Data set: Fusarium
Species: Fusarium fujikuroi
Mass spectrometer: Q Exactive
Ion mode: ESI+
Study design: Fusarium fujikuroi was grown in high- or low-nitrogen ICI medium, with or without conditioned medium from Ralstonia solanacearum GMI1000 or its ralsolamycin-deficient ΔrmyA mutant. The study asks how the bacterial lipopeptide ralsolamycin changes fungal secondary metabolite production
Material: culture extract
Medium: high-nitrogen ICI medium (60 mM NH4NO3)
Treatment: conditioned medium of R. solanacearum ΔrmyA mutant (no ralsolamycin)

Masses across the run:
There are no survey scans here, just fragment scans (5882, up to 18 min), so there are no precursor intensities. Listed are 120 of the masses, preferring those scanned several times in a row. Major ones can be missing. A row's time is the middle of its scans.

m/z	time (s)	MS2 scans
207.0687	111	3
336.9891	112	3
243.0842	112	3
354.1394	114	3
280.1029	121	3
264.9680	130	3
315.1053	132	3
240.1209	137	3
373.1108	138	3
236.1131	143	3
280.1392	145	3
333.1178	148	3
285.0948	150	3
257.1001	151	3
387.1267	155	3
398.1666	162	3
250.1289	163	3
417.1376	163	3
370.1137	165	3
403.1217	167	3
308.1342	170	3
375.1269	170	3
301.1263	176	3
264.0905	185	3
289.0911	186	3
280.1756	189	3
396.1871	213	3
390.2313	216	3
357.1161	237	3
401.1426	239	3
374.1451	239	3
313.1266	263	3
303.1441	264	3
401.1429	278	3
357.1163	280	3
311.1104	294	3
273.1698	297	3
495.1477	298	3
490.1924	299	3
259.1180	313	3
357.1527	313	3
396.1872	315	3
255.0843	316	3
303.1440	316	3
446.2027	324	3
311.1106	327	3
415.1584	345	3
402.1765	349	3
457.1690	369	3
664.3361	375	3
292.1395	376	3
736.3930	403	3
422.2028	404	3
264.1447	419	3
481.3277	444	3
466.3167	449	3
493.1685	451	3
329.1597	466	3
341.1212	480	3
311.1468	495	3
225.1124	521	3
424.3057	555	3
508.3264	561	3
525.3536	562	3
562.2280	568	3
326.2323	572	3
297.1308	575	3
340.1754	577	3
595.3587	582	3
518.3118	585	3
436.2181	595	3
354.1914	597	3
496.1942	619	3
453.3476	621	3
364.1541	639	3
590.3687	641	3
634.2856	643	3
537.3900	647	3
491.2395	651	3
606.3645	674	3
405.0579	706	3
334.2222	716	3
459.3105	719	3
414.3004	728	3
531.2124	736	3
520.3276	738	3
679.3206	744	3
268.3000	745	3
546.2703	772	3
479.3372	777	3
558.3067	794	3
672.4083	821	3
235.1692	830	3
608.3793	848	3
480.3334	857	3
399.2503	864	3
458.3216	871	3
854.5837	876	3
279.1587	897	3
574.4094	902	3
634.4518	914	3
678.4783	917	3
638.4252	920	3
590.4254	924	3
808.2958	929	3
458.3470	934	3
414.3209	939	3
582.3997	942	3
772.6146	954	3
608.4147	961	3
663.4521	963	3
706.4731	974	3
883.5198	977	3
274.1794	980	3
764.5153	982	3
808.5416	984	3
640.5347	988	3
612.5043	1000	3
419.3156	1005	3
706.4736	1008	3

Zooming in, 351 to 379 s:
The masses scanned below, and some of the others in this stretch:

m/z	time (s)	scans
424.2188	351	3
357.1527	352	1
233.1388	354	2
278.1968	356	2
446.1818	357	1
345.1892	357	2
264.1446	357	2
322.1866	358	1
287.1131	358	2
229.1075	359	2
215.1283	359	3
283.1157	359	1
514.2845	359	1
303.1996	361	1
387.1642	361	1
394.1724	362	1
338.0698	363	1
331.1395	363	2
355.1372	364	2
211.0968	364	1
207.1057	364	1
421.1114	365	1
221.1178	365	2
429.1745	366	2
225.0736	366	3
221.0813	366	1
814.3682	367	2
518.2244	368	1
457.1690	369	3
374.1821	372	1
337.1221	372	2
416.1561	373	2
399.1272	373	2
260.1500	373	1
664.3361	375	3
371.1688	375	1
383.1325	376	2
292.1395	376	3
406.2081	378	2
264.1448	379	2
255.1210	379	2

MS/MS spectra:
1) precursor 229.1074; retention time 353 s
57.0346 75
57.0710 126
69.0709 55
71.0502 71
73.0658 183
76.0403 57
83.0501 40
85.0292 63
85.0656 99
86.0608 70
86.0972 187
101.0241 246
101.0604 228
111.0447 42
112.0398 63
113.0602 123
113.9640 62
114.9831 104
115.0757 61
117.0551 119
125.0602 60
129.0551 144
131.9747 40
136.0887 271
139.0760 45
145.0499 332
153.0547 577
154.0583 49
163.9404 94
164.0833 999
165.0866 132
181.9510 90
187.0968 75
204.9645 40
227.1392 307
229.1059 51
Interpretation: Small ions: 117.0551 C5H9O3+, 101.0604 C5H9O2+, 101.0241 C4H5O3+, 86.0972 C5H12N+, 86.0608 C4H8NO+, 85.0656 C5H9O+, 85.0292 C4H5O2+, 76.0403 C2H6NO2+, 73.0658 C4H9O+, 71.0502 C4H7O+, 69.0709 C5H9+, 57.0710 C4H9+, 57.0346 C3H5O+. Often a marker: 86.0972 (leucine or isoleucine immonium); isomers are possible. No confident formula. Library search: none.

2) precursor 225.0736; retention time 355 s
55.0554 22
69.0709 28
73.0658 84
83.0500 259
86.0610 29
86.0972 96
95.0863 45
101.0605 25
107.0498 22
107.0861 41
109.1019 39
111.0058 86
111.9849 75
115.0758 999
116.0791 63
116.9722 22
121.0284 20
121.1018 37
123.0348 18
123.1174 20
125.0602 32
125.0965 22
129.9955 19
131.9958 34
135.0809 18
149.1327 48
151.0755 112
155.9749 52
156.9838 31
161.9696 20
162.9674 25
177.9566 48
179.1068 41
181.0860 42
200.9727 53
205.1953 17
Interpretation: Small ions: 83.0500 C5H7O+, 73.0658 C4H9O+. No confident formula. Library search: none.

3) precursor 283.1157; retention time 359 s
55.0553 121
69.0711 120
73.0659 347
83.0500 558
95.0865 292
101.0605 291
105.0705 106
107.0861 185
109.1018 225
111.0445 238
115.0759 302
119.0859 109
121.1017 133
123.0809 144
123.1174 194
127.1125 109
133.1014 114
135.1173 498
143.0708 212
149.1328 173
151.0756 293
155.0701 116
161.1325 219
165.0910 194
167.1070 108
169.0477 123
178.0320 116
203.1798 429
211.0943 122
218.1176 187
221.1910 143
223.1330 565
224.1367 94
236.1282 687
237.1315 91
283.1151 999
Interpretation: Small ions: 133.1014 C10H13+, 123.1174 C9H15+, 121.1017 C9H13+, 119.0859 C9H11+, 109.1018 C8H13+, 107.0861 C8H11+, 105.0705 C8H9+, 101.0605 C5H9O2+, 95.0865 C7H11+, 83.0500 C5H7O+, 73.0659 C4H9O+, 69.0711 C5H9+, 55.0553 C4H7+. No confident formula. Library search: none.

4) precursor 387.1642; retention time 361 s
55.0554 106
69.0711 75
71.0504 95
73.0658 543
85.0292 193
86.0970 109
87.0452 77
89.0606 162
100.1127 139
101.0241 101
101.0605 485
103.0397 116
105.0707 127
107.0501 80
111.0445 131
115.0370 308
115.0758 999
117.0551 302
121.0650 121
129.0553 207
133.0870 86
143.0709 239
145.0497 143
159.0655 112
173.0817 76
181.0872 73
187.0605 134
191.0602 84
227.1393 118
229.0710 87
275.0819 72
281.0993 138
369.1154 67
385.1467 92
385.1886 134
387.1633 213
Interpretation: Small ions: 133.0870 C6H13O3+, 117.0551 C5H9O3+, 107.0501 C7H7O+, 105.0707 C8H9+, 103.0397 C4H7O3+, 101.0605 C5H9O2+, 101.0241 C4H5O3+, 100.1127 C6H14N+, 89.0606 C4H9O2+, 87.0452 C4H7O2+, 86.0970 C5H12N+, 85.0292 C4H5O2+, 73.0658 C4H9O+, 71.0504 C4H7O+, 69.0711 C5H9+, 55.0554 C4H7+. Often a marker: 89.0606 (polyethylene glycol unit); isomers are possible. No confident formula. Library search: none.

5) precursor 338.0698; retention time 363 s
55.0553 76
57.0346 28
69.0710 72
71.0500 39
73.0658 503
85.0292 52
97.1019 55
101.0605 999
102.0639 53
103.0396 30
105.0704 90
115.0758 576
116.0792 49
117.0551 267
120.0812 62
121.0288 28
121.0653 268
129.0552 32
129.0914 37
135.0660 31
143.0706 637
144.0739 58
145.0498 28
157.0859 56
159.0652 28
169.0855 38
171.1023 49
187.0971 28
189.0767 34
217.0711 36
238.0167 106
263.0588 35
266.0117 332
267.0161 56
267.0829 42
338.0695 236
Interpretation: Candidate ion formulas, none certain: C15H16NO6S+, score 0.57. If right, neutral C15H15NO6S, [M+H]+. Under C15H16NO6S+: fragment formulas: 266.0117 C11H8NO5S+, 238.0167 C10H8NO4S+, 121.0653 C8H9O+, 120.0812 C8H10N+, 117.0551 C5H9O3+, 115.0758 C6H11O2+, 105.0704 C8H9+, 101.0605 C5H9O2+, 85.0292 C4H5O2+, 73.0658 C4H9O+, 69.0710 C5H9+, 55.0553 C4H7+. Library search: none.

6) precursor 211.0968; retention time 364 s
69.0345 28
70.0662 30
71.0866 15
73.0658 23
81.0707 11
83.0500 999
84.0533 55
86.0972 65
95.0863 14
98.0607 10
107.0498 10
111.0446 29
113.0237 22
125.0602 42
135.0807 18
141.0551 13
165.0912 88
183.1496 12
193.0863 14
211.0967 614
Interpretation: The ion is C11H15O4+. Estimated probability 0.99.
Peak assignments:
211.0967 C11H15O4+ precursor
165.0912 C10H13O2+ loss of CH2O2
125.0602 C7H9O2+ loss of C4H6O2
83.0500 C5H7O+

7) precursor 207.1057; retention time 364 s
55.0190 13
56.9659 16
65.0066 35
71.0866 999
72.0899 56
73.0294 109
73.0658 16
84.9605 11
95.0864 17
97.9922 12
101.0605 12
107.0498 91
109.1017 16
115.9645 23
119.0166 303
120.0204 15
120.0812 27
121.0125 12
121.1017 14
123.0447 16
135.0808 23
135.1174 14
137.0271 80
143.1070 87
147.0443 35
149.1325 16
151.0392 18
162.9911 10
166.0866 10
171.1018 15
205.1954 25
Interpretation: Candidate ion formulas, none certain: C9H19O3S+, score 0.50. If right, neutral C9H18O3S, [M+H]+. Under C9H19O3S+: assigned product ions: 143.1070 C8H15O2+, 137.0271 C4H9O3S+, 119.0166 C4H7O2S+, 107.0498 C7H7O+, 73.0294 C3H5O2+, 71.0866 C5H11+. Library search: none.

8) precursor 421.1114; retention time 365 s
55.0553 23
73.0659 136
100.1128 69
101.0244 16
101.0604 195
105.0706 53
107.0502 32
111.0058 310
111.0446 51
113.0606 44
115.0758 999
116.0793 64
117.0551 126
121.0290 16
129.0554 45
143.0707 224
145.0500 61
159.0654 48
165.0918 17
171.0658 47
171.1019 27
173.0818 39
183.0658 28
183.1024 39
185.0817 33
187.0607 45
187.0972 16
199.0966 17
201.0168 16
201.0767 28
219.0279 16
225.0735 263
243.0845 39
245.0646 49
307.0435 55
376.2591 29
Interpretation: Small ions: 117.0551 C5H9O3+, 105.0706 C8H9+, 101.0604 C5H9O2+, 100.1128 C6H14N+, 73.0659 C4H9O+. No confident formula. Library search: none.

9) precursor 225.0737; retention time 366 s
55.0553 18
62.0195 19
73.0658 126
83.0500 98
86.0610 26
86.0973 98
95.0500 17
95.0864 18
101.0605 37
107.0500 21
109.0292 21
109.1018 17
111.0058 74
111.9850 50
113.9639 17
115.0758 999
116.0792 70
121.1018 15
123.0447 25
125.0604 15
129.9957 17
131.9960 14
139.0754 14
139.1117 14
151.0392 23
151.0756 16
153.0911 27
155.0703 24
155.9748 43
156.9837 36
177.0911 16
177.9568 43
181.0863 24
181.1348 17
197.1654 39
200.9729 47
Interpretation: Small ions: 83.0500 C5H7O+, 73.0658 C4H9O+. No confident formula. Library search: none.

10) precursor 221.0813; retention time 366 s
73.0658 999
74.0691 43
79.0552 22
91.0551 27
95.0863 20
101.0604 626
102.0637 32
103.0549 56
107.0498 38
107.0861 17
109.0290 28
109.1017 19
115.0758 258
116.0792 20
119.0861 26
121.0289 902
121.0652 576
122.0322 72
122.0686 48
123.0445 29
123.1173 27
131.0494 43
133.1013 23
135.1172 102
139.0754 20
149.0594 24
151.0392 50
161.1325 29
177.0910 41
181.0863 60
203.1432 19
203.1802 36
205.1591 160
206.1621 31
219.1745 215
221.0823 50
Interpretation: Likely formula C12H12O4 ([M+H]+, ion C12H13O4+). Estimated probability 0.81.
Peak assignments:
221.0823 C12H13O4+ precursor
177.0910 C11H13O2+ loss of CO2
151.0392 C8H7O3+ loss of C4H6O
131.0494 C9H7O+ loss of C3H6O3
121.0652 C8H9O+
121.0289 C7H5O2+
103.0549 C8H7+
101.0604 C5H9O2+
73.0658 C4H9O+

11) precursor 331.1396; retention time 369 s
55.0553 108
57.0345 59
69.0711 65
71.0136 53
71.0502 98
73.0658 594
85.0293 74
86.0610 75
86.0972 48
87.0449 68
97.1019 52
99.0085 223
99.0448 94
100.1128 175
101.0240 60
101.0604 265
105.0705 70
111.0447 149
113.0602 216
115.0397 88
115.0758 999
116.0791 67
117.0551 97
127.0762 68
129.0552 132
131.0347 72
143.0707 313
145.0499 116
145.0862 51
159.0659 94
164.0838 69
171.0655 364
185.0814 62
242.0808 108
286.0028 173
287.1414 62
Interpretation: Small ions: 127.0762 C7H11O2+, 117.0551 C5H9O3+, 115.0397 C5H7O3+, 105.0705 C8H9+, 101.0604 C5H9O2+, 101.0240 C4H5O3+, 100.1128 C6H14N+, 99.0448 C5H7O2+, 99.0085 C4H3O3+, 97.1019 C7H13+, 87.0449 C4H7O2+, 86.0610 C4H8NO+, 85.0293 C4H5O2+, 73.0658 C4H9O+, 71.0502 C4H7O+, 71.0136 C3H3O2+, 69.0711 C5H9+, 57.0345 C3H5O+, 55.0553 C4H7+. Candidate ion formulas, none certain: C16H19N4O4+, score 0.34. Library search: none.

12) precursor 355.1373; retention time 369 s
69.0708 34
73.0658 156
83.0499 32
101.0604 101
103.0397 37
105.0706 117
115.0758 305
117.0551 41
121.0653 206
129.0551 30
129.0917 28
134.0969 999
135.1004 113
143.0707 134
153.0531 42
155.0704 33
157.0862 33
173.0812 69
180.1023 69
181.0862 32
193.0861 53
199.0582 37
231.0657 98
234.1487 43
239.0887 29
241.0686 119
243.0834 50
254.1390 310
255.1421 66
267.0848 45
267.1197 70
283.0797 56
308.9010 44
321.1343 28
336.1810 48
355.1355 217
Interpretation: Tentative composition C15H24NaO8+. This ion alone may not settle the call.

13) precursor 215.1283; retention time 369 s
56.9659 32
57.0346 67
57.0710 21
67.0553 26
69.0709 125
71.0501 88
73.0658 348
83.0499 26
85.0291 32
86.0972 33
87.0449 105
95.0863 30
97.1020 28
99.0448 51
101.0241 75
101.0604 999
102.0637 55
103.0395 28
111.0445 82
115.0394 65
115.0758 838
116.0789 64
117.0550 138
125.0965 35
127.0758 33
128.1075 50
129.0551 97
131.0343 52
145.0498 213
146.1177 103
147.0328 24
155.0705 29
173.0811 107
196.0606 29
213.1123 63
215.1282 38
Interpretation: Tentative composition C11H19O4+. Estimated probability 0.53.
Peak assignments:
215.1282 C11H19O4+ precursor
173.0811 C8H13O4+ loss of C3H6
145.0498 C6H9O4+ loss of C5H10
131.0343 C5H7O4+ loss of C6H12
129.0551 C6H9O3+ loss of C5H10O
117.0550 C5H9O3+ loss of C6H10O
115.0758 C6H11O2+
115.0394 C5H7O3+
111.0445 C6H7O2+
101.0604 C5H9O2+
101.0241 C4H5O3+
99.0448 C5H7O2+
87.0449 C4H7O2+
73.0658 C4H9O+
71.0501 C4H7O+
69.0709 C5H9+
57.0346 C3H5O+

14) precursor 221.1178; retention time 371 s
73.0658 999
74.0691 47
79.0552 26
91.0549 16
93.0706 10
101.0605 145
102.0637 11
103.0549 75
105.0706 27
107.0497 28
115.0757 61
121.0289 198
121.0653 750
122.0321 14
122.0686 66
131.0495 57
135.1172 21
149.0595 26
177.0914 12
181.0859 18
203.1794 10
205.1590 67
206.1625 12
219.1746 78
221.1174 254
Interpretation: Candidate ion formulas, none certain: C13H17O3+, score 0.71. Under C13H17O3+: assigned ions: 131.0495 C9H7O+, 121.0653 C8H9O+, 121.0289 C7H5O2+, 115.0757 C6H11O2+, 103.0549 C8H7+, 101.0605 C5H9O2+, 73.0658 C4H9O+. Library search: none.

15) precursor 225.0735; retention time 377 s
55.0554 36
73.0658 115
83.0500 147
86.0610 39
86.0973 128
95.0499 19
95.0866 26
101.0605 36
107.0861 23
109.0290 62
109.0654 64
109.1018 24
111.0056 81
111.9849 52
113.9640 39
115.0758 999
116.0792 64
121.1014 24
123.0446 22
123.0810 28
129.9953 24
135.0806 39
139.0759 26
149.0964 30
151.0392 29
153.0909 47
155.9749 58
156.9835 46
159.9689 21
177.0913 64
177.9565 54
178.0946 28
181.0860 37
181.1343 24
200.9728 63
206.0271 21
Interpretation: Small ions: 83.0500 C5H7O+, 73.0658 C4H9O+. No confident formula. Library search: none.

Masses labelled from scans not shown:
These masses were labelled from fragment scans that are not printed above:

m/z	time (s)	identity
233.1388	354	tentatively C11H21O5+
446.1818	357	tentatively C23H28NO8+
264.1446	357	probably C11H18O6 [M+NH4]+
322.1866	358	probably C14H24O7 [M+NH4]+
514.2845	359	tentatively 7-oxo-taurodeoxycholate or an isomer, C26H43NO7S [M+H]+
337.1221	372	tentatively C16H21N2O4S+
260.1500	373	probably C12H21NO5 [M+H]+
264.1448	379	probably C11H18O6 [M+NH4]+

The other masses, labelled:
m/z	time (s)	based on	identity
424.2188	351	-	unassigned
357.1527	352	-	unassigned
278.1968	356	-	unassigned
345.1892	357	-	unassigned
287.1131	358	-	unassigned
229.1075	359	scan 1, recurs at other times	unassigned (perhaps background, or a peak's tail)
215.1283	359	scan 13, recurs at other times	tentatively C11H19O4+ (perhaps background, or a peak's tail)
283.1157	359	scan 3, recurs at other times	unassigned (perhaps background, or a peak's tail)
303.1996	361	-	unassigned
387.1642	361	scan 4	unassigned
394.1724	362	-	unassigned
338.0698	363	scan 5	unassigned
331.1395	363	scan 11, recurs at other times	unassigned (perhaps background, or a peak's tail)
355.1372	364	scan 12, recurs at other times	tentatively C15H24NaO8+ (perhaps background, or a peak's tail)
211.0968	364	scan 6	C11H15O4+
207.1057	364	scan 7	unassigned
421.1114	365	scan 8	unassigned
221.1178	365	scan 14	unassigned
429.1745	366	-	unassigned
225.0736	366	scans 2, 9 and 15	unassigned
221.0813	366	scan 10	probably C12H12O4 [M+H]+
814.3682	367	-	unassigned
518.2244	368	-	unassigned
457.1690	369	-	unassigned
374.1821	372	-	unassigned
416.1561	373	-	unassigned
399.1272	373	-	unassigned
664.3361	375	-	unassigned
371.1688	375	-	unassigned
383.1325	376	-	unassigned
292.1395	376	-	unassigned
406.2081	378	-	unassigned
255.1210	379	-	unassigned